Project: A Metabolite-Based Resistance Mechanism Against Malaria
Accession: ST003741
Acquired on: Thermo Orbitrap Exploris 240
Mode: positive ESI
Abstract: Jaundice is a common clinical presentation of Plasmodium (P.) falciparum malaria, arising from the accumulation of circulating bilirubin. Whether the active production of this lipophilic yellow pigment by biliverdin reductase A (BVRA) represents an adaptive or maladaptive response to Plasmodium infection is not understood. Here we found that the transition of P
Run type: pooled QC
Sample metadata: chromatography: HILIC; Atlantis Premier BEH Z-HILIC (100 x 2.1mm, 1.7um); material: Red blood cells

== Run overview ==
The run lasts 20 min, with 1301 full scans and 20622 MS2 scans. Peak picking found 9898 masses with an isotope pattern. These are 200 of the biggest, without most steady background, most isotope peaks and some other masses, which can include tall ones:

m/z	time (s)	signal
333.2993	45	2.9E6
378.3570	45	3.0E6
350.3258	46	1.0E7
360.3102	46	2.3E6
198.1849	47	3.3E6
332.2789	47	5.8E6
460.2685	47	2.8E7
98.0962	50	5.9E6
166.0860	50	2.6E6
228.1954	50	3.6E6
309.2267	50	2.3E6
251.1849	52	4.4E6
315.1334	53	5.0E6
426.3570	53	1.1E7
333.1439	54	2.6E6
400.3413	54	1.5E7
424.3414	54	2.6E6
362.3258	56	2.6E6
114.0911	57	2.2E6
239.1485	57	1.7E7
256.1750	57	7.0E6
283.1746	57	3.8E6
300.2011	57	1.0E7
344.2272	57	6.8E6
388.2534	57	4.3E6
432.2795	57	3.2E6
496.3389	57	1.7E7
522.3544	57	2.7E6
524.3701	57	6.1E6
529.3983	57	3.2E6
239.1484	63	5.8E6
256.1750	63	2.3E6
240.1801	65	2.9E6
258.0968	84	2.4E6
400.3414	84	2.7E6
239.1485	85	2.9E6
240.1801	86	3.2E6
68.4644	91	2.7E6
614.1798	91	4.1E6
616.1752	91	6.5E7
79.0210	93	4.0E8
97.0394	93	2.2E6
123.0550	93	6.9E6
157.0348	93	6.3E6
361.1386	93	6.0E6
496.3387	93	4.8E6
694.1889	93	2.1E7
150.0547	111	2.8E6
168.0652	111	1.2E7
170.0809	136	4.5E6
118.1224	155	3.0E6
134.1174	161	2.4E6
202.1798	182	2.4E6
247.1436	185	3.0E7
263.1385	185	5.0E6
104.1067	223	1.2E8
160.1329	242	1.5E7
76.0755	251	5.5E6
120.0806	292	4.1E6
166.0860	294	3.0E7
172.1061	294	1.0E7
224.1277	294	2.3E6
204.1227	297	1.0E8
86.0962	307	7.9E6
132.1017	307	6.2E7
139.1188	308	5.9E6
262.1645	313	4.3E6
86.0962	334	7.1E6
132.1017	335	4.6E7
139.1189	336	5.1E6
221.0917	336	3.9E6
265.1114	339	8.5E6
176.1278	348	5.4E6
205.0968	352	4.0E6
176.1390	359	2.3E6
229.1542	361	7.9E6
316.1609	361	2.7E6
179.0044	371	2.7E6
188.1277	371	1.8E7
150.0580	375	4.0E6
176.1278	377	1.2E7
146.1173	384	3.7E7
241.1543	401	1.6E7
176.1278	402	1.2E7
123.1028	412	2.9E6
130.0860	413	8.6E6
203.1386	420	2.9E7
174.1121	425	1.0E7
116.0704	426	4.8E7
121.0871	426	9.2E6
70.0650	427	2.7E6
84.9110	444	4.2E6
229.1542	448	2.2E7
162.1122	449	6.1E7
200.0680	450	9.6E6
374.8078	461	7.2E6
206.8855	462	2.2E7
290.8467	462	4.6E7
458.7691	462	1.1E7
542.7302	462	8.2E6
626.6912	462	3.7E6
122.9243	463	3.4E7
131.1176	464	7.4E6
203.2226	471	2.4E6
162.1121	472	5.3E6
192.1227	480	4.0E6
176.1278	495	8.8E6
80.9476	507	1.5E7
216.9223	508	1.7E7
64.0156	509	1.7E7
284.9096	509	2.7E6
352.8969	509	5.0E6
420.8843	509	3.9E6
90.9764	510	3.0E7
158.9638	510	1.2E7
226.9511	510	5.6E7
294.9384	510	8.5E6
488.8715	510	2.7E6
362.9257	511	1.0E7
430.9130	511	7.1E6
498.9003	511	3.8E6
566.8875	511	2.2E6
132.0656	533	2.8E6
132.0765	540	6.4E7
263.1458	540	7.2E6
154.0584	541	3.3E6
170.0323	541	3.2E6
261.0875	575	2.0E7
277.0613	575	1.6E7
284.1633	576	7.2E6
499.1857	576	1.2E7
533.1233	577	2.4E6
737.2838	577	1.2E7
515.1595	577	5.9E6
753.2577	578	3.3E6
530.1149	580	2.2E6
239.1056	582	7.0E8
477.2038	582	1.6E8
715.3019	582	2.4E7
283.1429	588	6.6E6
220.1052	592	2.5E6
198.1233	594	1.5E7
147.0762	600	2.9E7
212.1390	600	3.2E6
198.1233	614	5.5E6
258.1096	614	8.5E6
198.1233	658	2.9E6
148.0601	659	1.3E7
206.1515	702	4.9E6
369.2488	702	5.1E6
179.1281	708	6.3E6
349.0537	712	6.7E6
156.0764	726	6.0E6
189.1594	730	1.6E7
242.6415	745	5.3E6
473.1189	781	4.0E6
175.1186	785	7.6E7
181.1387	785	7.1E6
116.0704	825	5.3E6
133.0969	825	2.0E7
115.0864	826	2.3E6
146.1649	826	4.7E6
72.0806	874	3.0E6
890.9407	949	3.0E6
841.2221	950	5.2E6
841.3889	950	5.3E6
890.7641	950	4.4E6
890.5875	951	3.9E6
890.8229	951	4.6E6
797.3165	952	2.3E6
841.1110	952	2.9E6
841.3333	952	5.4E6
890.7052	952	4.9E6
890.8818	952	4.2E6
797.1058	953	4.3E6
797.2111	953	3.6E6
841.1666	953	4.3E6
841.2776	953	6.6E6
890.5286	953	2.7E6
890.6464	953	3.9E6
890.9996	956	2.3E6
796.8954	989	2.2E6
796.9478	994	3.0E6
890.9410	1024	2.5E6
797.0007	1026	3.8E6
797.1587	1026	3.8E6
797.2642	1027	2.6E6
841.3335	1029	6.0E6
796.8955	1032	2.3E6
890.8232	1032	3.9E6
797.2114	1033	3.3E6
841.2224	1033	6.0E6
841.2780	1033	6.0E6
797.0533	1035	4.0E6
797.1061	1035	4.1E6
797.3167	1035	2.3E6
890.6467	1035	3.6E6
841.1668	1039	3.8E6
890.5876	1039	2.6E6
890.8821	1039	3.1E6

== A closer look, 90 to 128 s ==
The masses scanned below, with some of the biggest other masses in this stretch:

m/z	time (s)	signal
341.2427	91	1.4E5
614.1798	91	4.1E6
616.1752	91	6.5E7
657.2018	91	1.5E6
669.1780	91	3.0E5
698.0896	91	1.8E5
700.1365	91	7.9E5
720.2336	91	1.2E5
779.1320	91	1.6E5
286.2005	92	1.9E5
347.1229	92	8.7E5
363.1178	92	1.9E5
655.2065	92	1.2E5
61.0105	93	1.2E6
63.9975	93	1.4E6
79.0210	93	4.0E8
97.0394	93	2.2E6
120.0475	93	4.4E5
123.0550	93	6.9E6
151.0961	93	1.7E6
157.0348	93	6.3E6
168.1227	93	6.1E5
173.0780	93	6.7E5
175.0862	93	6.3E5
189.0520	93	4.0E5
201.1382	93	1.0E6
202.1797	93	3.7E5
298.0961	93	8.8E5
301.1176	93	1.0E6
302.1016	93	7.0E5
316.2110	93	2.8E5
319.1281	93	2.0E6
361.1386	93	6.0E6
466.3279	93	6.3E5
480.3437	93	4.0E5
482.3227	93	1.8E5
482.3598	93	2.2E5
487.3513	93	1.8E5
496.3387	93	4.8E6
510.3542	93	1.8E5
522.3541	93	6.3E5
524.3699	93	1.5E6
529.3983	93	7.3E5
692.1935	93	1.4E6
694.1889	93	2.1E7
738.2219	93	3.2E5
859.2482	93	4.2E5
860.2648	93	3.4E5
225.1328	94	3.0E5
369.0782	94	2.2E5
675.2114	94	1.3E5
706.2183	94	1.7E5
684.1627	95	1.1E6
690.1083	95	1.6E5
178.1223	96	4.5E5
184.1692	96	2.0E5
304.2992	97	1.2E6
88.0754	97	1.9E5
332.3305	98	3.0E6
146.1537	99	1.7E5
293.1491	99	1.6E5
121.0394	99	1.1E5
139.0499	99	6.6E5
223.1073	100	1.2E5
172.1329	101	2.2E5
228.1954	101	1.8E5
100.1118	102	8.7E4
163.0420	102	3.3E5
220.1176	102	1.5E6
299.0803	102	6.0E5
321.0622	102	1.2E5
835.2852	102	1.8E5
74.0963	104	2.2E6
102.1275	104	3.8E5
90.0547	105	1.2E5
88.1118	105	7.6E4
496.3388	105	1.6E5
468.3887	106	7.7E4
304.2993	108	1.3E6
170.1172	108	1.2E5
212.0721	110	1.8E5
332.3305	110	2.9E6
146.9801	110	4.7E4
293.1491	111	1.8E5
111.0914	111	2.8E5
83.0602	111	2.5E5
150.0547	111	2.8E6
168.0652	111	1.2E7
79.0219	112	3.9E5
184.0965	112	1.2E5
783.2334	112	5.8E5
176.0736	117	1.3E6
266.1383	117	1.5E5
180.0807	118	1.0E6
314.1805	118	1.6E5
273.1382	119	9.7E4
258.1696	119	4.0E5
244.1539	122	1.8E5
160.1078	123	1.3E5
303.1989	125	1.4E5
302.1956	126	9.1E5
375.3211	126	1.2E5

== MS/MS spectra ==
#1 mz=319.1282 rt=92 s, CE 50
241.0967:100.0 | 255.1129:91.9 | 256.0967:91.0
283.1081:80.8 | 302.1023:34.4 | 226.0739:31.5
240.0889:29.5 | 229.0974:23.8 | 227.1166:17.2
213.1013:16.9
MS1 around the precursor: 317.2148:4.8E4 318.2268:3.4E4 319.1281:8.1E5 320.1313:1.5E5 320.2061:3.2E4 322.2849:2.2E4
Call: Composition C16H19N2O5+; not identified further.
Assigned peaks:
- 213.1013 C13H13N2O+ loss of C3H6O4
- 226.0739 C13H10N2O2+•
- 229.0974 C13H13N2O2+ loss of C3H6O3
- 240.0889 C14H12N2O2+•
- 241.0967 C14H13N2O2+ loss of C2H6O3
- 255.1129 C15H15N2O2+ loss of CH2O2 + H2O
- 256.0967 C15H14NO3+ loss of CH5NO2
- 283.1081 C16H15N2O3+ loss of 2 H2O
- 302.1023 C16H16NO5+ loss of NH3
Candidates for C16H18N2O5 [M+H]+, with the chance of each:
- C=CC1=C(C)C(=O)NC1(O)C=C1NC(=O)C(CCC(=O)O)=C1C: 8%
- C=CC1=C(C)C(O)(C=C2NC(=O)C(CCC(=O)O)=C2C)NC1=O: 6%
- something else: 86%

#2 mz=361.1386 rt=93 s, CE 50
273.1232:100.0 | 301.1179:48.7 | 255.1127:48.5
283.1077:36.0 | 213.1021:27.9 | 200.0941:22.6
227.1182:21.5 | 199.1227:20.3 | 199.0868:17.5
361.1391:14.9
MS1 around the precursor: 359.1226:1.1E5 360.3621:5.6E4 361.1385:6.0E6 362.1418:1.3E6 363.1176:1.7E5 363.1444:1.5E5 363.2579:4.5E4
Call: C18H21N2O6+; most likely C18H20N2O6 as [M+H]+. No structure assigned.
Assigned peaks:
- 199.0868 C12H11N2O+ loss of C6H10O5
- 199.1227 C13H15N2+ loss of C5H6O6
- 200.0941 C12H12N2O+•
- 213.1021 C13H13N2O+ loss of C5H8O5
- 227.1182 C14H15N2O+ loss of C4H6O5
- 255.1127 C15H15N2O2+ loss of C3H6O4
- 273.1232 C15H17N2O3+ loss of C3H4O3
- 283.1077 C16H15N2O3+ loss of C2H6O3
- 301.1179 C16H17N2O4+ loss of C2H4O2
- 361.1391 precursor
Candidates for C18H20N2O6 [M+H]+, with the chance of each:
- CC1=C(CCC(=O)O)C(=Cc2[nH]c(C=O)c(C)c2CCC(=O)O)NC1=O (in silico): 9%
- Cc1c(-c2[nH]c(C=O)c(CCC(=O)O)c2C)[nH]c(C=O)c1CCC(=O)O (in silico): 3%
- Cc1c(C=O)[nH]c(-c2[nH]c(C=O)c(C)c2CCC(=O)O)c1CCC(=O)O (in silico): 3%
- something else: 85%

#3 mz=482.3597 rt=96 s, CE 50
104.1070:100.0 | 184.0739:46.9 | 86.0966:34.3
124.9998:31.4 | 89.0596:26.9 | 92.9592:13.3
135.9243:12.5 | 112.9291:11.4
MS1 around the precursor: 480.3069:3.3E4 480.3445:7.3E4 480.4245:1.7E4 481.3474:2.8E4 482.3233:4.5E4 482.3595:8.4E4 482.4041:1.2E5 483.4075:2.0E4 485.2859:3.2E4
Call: A weak lead: LPC O-16:0, C24H52NO6P, [M+H]+. The spectrum may be mixed.
Assigned peaks:
- 86.0966 C5H12N+
- 104.1070 C5H14NO+
- 124.9998 C2H6O4P+
- 184.0739 C5H15NO4P+

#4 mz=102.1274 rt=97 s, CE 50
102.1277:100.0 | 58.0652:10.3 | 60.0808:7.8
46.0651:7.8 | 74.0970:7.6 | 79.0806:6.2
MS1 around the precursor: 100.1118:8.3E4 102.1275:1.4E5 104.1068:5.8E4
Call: Composition C6H16N+; not identified further. Likely class: Organonitrogen compounds.
Assigned peaks:
- 46.0651 C2H8N+ loss of C4H8
- 58.0652 C3H8N+ loss of C3H8
- 60.0808 C3H10N+ loss of C3H6
- 74.0970 C4H12N+ loss of C2H4
- 102.1277 precursor

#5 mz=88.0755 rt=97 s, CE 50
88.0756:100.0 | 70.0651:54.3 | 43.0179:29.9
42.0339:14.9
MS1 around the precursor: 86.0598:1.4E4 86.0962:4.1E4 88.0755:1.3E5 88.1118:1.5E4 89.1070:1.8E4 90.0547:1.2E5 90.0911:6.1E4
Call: C4H10NO+; most likely C4H9NO as [M+H]+. No structure assigned.
Assigned peaks:
- 42.0339 C2H4N+ loss of C2H6O
- 43.0179 C2H3O+ loss of C2H7N
- 70.0651 C4H8N+ loss of H2O
- 88.0756 precursor
Candidates for C4H9NO [M+H]+, with the chance of each:
- Dimethylacetamide, CC(=O)N(C)C: 15%
- N-ethylacetamide, CCNC(C)=O: 6%
- 2-(1-Aziridinyl)ethanol, OCCN1CC1: 4%
- something else: 75%

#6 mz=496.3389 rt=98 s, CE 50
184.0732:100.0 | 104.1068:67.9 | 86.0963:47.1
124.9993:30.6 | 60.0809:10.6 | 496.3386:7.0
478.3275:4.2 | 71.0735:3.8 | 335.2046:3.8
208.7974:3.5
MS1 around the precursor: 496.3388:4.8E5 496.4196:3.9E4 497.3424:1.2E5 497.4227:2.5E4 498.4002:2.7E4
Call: [M+H]+ of LPC 16:0, C24H50NO7P (rule-based lipid annotation).
Assigned peaks:
- 60.0809 C3H10N+
- 86.0963 C5H12N+
- 104.1068 C5H14NO+
- 124.9993 C2H6O4P+
- 184.0732 C5H15NO4P+
- 478.3275 C24H49NO6P+ loss of H2O
- 496.3386 precursor

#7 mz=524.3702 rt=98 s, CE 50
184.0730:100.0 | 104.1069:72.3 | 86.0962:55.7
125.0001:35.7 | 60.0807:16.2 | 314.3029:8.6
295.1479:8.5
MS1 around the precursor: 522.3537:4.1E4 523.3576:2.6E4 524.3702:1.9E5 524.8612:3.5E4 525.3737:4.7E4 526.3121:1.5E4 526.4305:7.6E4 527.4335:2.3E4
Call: Level 3: LPC 18:0 | C26H54NO7P | [M+H]+.
Assigned peaks:
- 60.0807 C3H10N+
- 86.0962 C5H12N+
- 104.1069 C5H14NO+
- 125.0001 C2H6O4P+
- 184.0730 C5H15NO4P+

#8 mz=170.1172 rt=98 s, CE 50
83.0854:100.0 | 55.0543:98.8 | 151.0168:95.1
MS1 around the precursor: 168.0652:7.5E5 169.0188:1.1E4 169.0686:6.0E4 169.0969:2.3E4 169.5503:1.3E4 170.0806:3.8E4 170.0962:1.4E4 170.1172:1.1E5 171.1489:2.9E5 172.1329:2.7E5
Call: Composition C9H16NO2+; not identified further.
Assigned peaks:
- 55.0543 C4H7+ loss of C5H9NO2
- 83.0854 C6H11+ loss of C3H5NO2

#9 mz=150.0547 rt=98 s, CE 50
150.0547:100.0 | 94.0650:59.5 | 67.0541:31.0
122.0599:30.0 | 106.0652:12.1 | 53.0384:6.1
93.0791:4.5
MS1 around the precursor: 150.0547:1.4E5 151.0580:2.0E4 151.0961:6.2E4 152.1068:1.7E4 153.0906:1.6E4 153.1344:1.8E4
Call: Composition C8H8NO2+; not identified further. Likely class: Pyridines and derivatives.
Assigned peaks:
- 53.0384 C4H5+ loss of C4H3NO2
- 67.0541 C5H7+ loss of C3HNO2
- 94.0650 C6H8N+ loss of C2O2
- 106.0652 C7H8N+ loss of CO2
- 122.0599 C7H8NO+ loss of CO
- 150.0547 precursor

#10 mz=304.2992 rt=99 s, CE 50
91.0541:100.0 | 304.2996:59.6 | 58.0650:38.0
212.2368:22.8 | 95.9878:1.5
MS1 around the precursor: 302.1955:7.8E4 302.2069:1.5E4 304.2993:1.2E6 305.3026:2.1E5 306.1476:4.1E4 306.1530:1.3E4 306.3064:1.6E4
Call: [M]+ of C21H38N: Benzododecinium, CCCCCCCCCCCC[N+](C)(C)Cc1ccccc1, or an isomer much like it. Likely class: Benzene and substituted derivatives.
Assigned peaks:
- 58.0650 C3H8N+
- 91.0541 C7H7+
- 212.2368 C14H30N+ loss of C7H8
- 304.2996 precursor

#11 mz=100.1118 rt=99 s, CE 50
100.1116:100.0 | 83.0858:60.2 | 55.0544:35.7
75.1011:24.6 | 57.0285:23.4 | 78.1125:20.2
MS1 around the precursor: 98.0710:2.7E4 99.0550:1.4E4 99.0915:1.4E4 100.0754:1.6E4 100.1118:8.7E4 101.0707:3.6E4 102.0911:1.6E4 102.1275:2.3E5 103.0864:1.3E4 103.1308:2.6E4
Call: Composition C6H14N+; not identified further.
Assigned peaks:
- 55.0544 C4H7+ loss of C2H7N
- 83.0858 C6H11+ loss of NH3
- 100.1116 precursor

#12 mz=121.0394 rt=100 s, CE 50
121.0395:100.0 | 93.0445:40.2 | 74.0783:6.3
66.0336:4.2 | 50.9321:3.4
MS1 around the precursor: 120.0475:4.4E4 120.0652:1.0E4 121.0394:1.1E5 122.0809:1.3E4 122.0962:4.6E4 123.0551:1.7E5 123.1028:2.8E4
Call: Composition C6H5N2O+; not identified further.
Assigned peaks:
- 66.0336 C4H4N+ loss of C2HNO
- 93.0445 C5H5N2+ loss of CO
- 121.0395 precursor

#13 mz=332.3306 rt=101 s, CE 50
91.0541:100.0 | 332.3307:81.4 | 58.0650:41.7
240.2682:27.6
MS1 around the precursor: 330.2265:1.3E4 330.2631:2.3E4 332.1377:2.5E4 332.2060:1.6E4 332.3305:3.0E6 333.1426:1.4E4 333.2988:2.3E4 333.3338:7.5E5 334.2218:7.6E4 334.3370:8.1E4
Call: [M]+ of C23H42N: Benzyl-dimethyl-tetradecylammonium, CCCCCCCCCCCCCC[N+](C)(C)Cc1ccccc1, or an isomer much like it. Likely class: Benzene and substituted derivatives.
Assigned peaks:
- 58.0650 C3H8N+
- 91.0541 C7H7+
- 240.2682 C16H34N+ loss of C7H8
- 332.3307 precursor

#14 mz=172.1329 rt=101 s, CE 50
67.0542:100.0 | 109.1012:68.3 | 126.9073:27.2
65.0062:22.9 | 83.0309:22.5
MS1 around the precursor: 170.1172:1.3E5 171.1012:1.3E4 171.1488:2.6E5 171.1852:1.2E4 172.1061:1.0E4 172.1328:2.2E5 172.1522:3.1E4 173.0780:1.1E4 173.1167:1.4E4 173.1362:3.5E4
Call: Composition C9H18NO2+; not identified further.
Assigned peaks:
- 67.0542 C5H7+ loss of C4H11NO2
- 109.1012 C8H13+ loss of CH5NO2

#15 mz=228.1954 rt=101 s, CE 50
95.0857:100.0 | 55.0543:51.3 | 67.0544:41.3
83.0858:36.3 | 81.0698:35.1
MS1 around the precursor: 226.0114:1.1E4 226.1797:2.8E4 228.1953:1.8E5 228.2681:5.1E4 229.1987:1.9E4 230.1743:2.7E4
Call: Composition C13H26NO2+; not identified further.
Assigned peaks:
- 55.0543 C4H7+ loss of C9H19NO2
- 67.0544 C5H7+ loss of C8H19NO2
- 81.0698 C6H9+ loss of C7H17NO2
- 83.0858 C6H11+ loss of C7H15NO2
- 95.0857 C7H11+ loss of C6H15NO2

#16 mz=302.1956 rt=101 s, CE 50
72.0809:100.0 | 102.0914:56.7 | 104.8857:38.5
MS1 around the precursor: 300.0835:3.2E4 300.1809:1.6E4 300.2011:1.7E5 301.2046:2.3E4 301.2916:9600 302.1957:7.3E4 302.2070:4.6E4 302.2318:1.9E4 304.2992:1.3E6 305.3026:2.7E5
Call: Composition C15H28NO5+; not identified further.
Assigned peaks:
- 72.0809 C4H10N+
- 102.0914 C5H12NO+

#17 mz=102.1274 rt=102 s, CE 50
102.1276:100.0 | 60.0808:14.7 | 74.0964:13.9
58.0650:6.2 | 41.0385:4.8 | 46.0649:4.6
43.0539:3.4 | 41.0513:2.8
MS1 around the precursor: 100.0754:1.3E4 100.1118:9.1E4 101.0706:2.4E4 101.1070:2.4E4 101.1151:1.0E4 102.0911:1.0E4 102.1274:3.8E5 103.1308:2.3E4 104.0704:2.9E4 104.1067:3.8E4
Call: Composition C6H16N+; not identified further. Likely class: Organonitrogen compounds.
Assigned peaks:
- 41.0385 C3H5+
- 43.0539 C3H7+ loss of C3H9N
- 46.0649 C2H8N+ loss of C4H8
- 58.0650 C3H8N+ loss of C3H8
- 60.0808 C3H10N+ loss of C3H6
- 74.0964 C4H12N+ loss of C2H4
- 102.1276 precursor

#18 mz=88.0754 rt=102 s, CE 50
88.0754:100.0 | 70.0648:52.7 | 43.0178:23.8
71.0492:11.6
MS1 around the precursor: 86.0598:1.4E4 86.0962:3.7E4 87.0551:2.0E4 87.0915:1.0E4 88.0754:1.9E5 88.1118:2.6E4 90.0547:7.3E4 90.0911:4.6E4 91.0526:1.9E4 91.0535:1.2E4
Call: C4H10NO+; most likely C4H9NO as [M+H]+. No structure assigned.
Assigned peaks:
- 43.0178 C2H3O+ loss of C2H7N
- 70.0648 C4H8N+ loss of H2O
- 71.0492 C4H7O+ loss of NH3
- 88.0754 precursor
Candidates for C4H9NO [M+H]+, with the chance of each:
- 3-aminobutan-2-one, CC(=O)C(C)N: 23%
- 4-iminobutan-2-ol, CC(O)CC=N: 3%
- something else: 74%

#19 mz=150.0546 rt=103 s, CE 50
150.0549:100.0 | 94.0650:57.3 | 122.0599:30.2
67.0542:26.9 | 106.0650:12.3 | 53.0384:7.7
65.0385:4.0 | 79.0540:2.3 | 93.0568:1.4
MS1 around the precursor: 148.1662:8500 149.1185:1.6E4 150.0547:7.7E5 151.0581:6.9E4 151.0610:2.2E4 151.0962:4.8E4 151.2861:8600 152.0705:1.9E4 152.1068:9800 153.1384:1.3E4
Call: Composition C8H8NO2+; not identified further. Likely class: Pyridines and derivatives.
Assigned peaks:
- 53.0384 C4H5+ loss of C4H3NO2
- 65.0385 C5H5+ loss of C3H3NO2
- 67.0542 C5H7+ loss of C3HNO2
- 79.0540 C6H7+ loss of C2HNO2
- 94.0650 C6H8N+ loss of C2O2
- 106.0650 C7H8N+ loss of CO2
- 122.0599 C7H8NO+ loss of CO
- 150.0549 precursor

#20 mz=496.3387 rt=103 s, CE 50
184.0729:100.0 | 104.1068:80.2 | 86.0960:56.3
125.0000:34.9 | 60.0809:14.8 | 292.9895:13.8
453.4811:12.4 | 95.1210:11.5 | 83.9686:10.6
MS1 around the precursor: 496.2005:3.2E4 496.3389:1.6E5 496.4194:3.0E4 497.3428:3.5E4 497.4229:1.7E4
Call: [M+H]+ of LPC 16:0, C24H50NO7P (rule-based lipid annotation).
Assigned peaks:
- 60.0809 C3H10N+
- 86.0960 C5H12N+
- 104.1068 C5H14NO+
- 125.0000 C2H6O4P+
- 184.0729 C5H15NO4P+

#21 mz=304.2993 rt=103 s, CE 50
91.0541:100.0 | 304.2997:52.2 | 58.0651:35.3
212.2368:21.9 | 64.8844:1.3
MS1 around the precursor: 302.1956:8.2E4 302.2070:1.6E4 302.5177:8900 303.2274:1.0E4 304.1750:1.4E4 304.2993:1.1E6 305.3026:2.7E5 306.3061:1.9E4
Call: [M]+ of C21H38N: Benzododecinium, CCCCCCCCCCCC[N+](C)(C)Cc1ccccc1, or an isomer much like it. Likely class: Benzene and substituted derivatives.
Assigned peaks:
- 58.0651 C3H8N+
- 91.0541 C7H7+
- 212.2368 C14H30N+ loss of C7H8
- 304.2997 precursor

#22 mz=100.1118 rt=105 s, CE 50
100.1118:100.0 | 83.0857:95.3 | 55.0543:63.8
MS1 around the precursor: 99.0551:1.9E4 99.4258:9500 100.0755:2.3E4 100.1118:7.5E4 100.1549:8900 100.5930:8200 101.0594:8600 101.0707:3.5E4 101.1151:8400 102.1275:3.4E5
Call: Composition C6H14N+; not identified further.
Assigned peaks:
- 55.0543 C4H7+ loss of C2H7N
- 83.0857 C6H11+ loss of NH3
- 100.1118 precursor

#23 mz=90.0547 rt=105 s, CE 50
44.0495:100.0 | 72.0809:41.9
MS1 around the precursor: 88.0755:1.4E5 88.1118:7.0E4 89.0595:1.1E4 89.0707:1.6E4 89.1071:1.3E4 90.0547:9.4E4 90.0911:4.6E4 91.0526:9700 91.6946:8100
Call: C3H8NO2+; most likely C3H7NO2 as [M+H]+. No structure assigned. Likely class: Carboxylic acids and derivatives.
Assigned peaks:
- 44.0495 C2H6N+ loss of CH2O2
Candidates for C3H7NO2 [M+H]+, with the chance of each:
- Alanine, CC(N)C(=O)O: 25%
- Sarcosine, CNCC(=O)O: 13%
- something else: 62%

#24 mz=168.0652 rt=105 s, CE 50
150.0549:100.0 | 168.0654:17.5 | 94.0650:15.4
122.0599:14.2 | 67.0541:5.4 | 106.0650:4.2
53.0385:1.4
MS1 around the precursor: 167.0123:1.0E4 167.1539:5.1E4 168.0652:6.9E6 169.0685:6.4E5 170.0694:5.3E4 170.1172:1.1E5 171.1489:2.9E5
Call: C8H10NO3+; most likely C8H9NO3 as [M+H]+. No structure assigned. Likely class: Pyridines and derivatives.
Assigned peaks:
- 67.0541 C5H7+ loss of C3H3NO3
- 94.0650 C6H8N+ loss of C2H2O3
- 106.0650 C7H8N+ loss of CH2O3
- 122.0599 C7H8NO+ loss of CH2O2
- 150.0549 C8H8NO2+ loss of H2O
- 168.0654 precursor
Candidates for C8H9NO3 [M+H]+, with the chance of each:
- Pyridoxal, Cc1ncc(CO)c(C=O)c1O: 15%
- something else: 85%

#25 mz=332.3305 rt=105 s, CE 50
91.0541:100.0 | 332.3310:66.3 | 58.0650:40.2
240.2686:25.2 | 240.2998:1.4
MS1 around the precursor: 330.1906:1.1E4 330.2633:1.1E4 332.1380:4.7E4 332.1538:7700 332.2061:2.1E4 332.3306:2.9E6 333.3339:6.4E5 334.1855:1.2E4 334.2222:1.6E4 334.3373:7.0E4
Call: [M]+ of C23H42N: Benzyl-dimethyl-tetradecylammonium, CCCCCCCCCCCCCC[N+](C)(C)Cc1ccccc1, or an isomer much like it. Likely class: Benzene and substituted derivatives.
Assigned peaks:
- 58.0650 C3H8N+
- 91.0541 C7H7+
- 240.2686 C16H34N+ loss of C7H8
- 332.3310 precursor

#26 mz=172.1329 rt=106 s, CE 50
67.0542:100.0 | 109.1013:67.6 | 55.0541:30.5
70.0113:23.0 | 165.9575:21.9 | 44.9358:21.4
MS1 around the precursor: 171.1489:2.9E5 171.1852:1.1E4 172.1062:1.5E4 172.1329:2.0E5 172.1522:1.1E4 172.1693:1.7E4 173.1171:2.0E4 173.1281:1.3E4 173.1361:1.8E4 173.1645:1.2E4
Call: Composition C9H18NO2+; not identified further.
Assigned peaks:
- 55.0541 C4H7+ loss of C5H11NO2
- 67.0542 C5H7+ loss of C4H11NO2
- 109.1013 C8H13+ loss of CH5NO2

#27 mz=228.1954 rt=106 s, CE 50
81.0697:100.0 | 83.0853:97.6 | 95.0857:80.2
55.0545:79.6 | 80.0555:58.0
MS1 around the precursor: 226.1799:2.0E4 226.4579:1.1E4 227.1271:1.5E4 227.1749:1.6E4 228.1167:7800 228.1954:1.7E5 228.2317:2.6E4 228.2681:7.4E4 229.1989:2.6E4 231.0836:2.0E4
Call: Composition C13H26NO2+; not identified further.
Assigned peaks:
- 55.0545 C4H7+ loss of C9H19NO2
- 81.0697 C6H9+ loss of C7H17NO2
- 83.0853 C6H11+ loss of C7H15NO2
- 95.0857 C7H11+ loss of C6H15NO2

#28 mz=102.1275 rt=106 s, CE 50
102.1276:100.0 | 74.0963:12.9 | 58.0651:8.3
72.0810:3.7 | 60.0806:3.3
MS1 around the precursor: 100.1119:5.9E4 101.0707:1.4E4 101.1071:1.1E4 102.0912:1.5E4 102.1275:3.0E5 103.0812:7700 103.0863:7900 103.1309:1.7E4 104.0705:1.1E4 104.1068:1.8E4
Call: C6H16N+; most likely C6H15N as [M+H]+. No structure assigned. Likely class: Organonitrogen compounds.
Assigned peaks:
- 58.0651 C3H8N+ loss of C3H8
- 60.0806 C3H10N+ loss of C3H6
- 72.0810 C4H10N+ loss of C2H6
- 74.0963 C4H12N+ loss of C2H4
- 102.1276 precursor
Candidates for C6H15N [M+H]+, with the chance of each:
- Triethylamine, CCN(CC)CC: 45%
- something else: 55%

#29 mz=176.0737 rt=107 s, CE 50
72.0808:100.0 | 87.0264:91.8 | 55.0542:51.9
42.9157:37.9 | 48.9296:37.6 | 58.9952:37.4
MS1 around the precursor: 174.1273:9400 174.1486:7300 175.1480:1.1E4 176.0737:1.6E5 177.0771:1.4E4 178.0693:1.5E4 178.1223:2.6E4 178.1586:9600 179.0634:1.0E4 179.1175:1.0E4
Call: C7H14NO2S+; most likely C7H13NO2S as [M+H]+. No structure assigned. Likely class: Carboxylic acids and derivatives.
Assigned peaks:
- 55.0542 C4H7+ loss of C3H7NO2S
- 58.9952 C2H3S+ loss of C5H11NO2
- 72.0808 C4H10N+ loss of C3H4O2S
- 87.0264 C4H7S+ loss of C3H7NO2
Candidates for C7H13NO2S [M+H]+, with the chance of each:
- 2-propan-2-yl-1,3-thiazolidine-4-carboxylic acid, CC(C)C1NC(C(=O)O)CS1: 9%
- 2-propyl-1,3-thiazolidine-4-carboxylic acid, CCCC1NC(C(=O)O)CS1: 9%
- 5,6-dimethylthiomorpholine-3-carboxylic acid, CC1NC(C(=O)O)CSC1C: 6%
- something else: 76%

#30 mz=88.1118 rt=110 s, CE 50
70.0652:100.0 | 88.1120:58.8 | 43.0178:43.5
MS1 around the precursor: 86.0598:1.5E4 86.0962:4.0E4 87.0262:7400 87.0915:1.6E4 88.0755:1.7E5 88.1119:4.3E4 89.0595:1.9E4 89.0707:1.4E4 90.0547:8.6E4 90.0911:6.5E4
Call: Ion formula probably C5H14N+. A better scan would help confirm this. The spectrum may be mixed.

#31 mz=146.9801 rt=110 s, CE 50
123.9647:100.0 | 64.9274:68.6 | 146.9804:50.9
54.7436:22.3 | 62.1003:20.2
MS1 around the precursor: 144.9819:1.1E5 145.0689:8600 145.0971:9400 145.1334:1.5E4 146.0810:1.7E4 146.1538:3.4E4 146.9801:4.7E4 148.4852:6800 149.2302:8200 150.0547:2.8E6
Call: Likely inorganic or metal-containing ion.

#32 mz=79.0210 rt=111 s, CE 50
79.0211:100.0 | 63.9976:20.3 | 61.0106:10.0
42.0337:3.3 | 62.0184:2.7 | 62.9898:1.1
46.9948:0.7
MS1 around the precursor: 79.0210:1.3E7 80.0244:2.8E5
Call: [M+H]+ of C2H6OS, probably Dimethyl sulfoxide, C[S+](C)[O-].
Assigned peaks:
- 61.0106 C2H5S+ loss of H2O
- 62.9898 CH3OS+ loss of CH4
- 79.0211 precursor
Candidates for C2H6OS [M+H]+, with the chance of each:
- Dimethyl sulfoxide, C[S+](C)[O-]: 77%
- something else: 23%

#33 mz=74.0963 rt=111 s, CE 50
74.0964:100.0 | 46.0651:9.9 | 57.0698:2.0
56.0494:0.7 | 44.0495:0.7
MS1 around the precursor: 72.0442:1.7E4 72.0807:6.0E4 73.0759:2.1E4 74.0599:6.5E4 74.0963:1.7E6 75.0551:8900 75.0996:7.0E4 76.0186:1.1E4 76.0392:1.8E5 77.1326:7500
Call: Composition C4H12N+; not identified further. Likely class: Organonitrogen compounds. Possibly formed in the source.
Assigned peaks:
- 44.0495 C2H6N+ loss of C2H6
- 46.0651 C2H8N+ loss of C2H4
- 57.0698 C4H9+ loss of NH3
- 74.0964 precursor

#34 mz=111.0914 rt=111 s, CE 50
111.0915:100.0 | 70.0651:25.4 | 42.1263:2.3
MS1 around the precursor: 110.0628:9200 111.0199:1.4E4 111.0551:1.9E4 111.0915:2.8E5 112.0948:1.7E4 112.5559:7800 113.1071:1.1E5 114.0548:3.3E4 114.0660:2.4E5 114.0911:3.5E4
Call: Composition C6H11N2+; not identified further. A better scan would help confirm this.
Assigned peaks:
- 70.0651 C4H8N+ loss of C2H3N
- 111.0915 precursor

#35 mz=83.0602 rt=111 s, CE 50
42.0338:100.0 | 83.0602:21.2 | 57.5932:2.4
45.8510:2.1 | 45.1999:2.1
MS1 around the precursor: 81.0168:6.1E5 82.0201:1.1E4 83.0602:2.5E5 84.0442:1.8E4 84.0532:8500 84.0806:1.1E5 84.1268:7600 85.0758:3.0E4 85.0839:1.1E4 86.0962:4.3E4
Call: Composition C4H7N2+; not identified further. A better scan would help confirm this.
Assigned peaks:
- 42.0338 C2H4N+ loss of C2H3N
- 83.0602 precursor

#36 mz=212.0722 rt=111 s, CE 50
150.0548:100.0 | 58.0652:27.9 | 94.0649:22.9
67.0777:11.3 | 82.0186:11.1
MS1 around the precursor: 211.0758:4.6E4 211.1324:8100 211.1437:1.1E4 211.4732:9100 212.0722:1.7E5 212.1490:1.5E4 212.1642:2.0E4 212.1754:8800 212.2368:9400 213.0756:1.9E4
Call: Fragments with one fitting formula: 94.0649 C6H8N+, 58.0652 C3H8N+.

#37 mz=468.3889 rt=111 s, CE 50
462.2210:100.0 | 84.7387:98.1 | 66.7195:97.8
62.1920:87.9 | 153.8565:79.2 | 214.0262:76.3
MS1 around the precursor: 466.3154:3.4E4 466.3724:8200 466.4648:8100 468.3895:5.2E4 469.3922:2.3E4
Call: Ion formula probably C24H54NO7+. A better scan would help confirm this. Much of the strong signal is not assigned to this ion.

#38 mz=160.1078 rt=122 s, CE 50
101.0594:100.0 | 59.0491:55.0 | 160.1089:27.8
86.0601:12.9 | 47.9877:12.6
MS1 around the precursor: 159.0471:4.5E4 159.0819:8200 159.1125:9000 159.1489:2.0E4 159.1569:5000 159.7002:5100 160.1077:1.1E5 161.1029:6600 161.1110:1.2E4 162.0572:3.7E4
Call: C6H14N3O2+; most likely C6H13N3O2 as [M+H]+. No structure assigned. Likely class: Carboxylic acids and derivatives.
Assigned peaks:
- 59.0491 C3H7O+ loss of C3H7N3O
- 86.0601 C4H8NO+ loss of C2H6N2O
- 101.0594 C5H9O2+ loss of CH5N3
- 160.1089 precursor
Candidates for C6H13N3O2 [M+H]+, with the chance of each:
- Guanidinobutyric acid methyl ester, COC(=O)CCCNC(=N)N: 49%
- something else: 51%

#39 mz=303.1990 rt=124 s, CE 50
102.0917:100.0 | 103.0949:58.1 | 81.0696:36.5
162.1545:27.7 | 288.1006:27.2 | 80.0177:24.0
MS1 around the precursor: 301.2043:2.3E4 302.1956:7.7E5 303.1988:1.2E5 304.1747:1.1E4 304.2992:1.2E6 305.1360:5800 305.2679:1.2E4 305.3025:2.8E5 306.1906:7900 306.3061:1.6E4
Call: Composition C15H28NO5+; not identified further. What was isolated is the M+1 isotope of that ion.

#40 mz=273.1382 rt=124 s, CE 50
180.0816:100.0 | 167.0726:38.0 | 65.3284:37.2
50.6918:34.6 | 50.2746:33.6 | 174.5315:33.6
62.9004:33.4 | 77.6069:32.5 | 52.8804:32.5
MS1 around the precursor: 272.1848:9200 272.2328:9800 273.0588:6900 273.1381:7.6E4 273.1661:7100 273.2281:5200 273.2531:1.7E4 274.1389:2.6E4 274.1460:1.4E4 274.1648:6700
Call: Composition C19H17N2+; not identified further. A better scan would help confirm this. Much of the strong signal is not assigned to this ion.

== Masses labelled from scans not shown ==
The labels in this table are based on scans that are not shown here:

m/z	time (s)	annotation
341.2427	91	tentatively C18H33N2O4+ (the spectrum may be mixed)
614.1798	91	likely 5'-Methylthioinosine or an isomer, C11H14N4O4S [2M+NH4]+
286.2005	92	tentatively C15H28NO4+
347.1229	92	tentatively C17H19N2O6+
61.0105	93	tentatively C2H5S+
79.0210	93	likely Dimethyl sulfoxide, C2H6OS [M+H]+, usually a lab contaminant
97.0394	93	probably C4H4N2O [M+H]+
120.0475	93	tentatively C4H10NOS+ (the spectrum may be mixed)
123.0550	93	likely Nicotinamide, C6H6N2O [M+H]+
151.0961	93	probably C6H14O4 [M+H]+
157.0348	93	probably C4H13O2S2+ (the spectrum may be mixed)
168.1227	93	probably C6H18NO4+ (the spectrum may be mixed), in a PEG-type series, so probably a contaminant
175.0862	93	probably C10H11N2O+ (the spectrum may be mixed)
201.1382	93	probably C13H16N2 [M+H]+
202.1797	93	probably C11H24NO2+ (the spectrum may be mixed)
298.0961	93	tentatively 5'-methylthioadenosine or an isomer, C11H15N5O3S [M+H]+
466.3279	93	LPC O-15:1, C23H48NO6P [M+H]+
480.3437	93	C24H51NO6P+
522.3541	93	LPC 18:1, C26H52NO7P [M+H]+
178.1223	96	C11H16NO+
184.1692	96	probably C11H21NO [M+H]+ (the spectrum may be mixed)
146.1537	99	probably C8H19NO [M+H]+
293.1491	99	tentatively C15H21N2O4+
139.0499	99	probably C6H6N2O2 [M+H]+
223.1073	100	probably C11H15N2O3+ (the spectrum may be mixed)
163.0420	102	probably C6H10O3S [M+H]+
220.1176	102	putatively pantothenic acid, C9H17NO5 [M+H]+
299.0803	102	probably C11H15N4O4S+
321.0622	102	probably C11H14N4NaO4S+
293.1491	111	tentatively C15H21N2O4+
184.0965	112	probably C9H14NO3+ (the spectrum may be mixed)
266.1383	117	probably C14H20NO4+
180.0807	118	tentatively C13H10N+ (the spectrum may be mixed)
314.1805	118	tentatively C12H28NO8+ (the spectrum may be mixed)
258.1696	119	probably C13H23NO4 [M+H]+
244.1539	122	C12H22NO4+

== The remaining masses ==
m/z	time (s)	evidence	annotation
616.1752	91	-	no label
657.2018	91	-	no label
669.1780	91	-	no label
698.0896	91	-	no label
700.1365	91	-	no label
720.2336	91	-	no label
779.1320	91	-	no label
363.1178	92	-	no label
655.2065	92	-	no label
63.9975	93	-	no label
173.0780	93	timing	probably [M+Na]+ of the molecule that gives 151.0961 (C6H14O4)
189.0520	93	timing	probably [M+K]+ of the molecule that gives 151.0961 (C6H14O4)
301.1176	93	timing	probably [M+H-H2O]+ of the molecule that gives 319.1281 (C16H18N2O5)
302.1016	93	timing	probably [M+H-NH3]+ of the molecule that gives 319.1281 (C16H18N2O5)
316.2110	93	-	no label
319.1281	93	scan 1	C16H19N2O5+, which with 301.1176 and 302.1016 fits [M+H]+ of C16H18N2O5
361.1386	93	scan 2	probably C18H20N2O6 [M+H]+
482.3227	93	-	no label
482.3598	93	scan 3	tentatively LPC O-16:0, C24H52NO6P [M+H]+ (the spectrum may be mixed)
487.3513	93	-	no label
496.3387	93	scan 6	LPC 16:0, C24H50NO7P [M+H]+
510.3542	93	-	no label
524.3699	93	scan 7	LPC 18:0, C26H54NO7P [M+H]+
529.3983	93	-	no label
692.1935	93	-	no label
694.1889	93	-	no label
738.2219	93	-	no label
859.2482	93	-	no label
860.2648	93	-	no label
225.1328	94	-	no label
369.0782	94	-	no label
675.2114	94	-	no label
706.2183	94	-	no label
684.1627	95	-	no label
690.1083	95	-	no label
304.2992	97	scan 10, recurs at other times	Benzododecinium or an isomer, C21H38N [M]+, usually a lab contaminant (perhaps background, or a peak's tail)
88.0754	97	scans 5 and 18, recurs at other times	probably C4H9NO [M+H]+ (perhaps background, or a peak's tail)
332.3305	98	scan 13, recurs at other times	Benzyl-dimethyl-tetradecylammonium or an isomer, C23H42N [M]+, usually a lab contaminant (perhaps background, or a peak's tail)
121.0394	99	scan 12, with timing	probably [M+H-H2O]+ of the molecule that gives 139.0499 (C6H6N2O2)
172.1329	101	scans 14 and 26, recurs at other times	C9H18NO2+ (perhaps background, or a peak's tail)
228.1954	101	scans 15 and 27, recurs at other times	C13H26NO2+ (perhaps background, or a peak's tail)
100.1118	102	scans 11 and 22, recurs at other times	C6H14N+ (perhaps background, or a peak's tail)
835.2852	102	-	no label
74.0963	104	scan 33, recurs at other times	C4H12N+ (perhaps background, or a peak's tail)
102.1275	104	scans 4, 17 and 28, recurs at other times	probably C6H15N [M+H]+ (perhaps background, or a peak's tail)
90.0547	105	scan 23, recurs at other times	probably C3H7NO2 [M+H]+ (perhaps background, or a peak's tail)
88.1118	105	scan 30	tentatively C5H14N+ (the spectrum may be mixed)
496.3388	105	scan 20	LPC 16:0, C24H50NO7P [M+H]+
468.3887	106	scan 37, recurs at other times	tentatively C24H54NO7+ (the spectrum may be mixed) (perhaps background, or a peak's tail)
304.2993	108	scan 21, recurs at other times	Benzododecinium or an isomer, C21H38N [M]+, usually a lab contaminant (perhaps background, or a peak's tail)
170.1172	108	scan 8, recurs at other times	C9H16NO2+ (perhaps background, or a peak's tail)
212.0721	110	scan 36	no label
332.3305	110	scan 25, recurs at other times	Benzyl-dimethyl-tetradecylammonium or an isomer, C23H42N [M]+, usually a lab contaminant (perhaps background, or a peak's tail)
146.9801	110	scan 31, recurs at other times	probably an inorganic or metal-containing ion (perhaps background, or a peak's tail)
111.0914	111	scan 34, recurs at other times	probably C6H11N2+ (perhaps background, or a peak's tail)
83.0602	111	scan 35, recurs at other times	probably C4H7N2+ (perhaps background, or a peak's tail)
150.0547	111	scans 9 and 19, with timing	probably [M+H-H2O]+ of the molecule that gives 168.0652 (C8H9NO3)
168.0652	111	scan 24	probably C8H9NO3 [M+H]+
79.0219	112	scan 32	likely Dimethyl sulfoxide, C2H6OS [M+H]+, usually a lab contaminant
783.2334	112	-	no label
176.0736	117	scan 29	probably C7H13NO2S [M+H]+
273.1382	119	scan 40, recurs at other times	probably C19H17N2+ (the spectrum may be mixed) (perhaps background, or a peak's tail)
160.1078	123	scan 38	probably C6H13N3O2 [M+H]+
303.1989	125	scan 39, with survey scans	probably an isotope peak of 302.1956
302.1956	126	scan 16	C15H28NO5+
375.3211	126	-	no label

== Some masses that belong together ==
- At 93 s, 3 masses probably come from one molecule, C6H14O4: 151.0961 [M+H]+, 173.0780 [M+Na]+ and 189.0520 [M+K]+.
- At 93 s, 3 masses probably come from one molecule, C16H18N2O5: 319.1281 [M+H]+, 301.1176 [M+H-H2O]+ and 302.1016 [M+H-NH3]+.
- At 99 s, 2 masses probably come from one molecule, C6H6N2O2: 139.0499 [M+H]+ and 121.0394 [M+H-H2O]+.
- At 111 s, 2 masses probably come from one molecule, C8H9NO3: 168.0652 [M+H]+ and 150.0547 [M+H-H2O]+.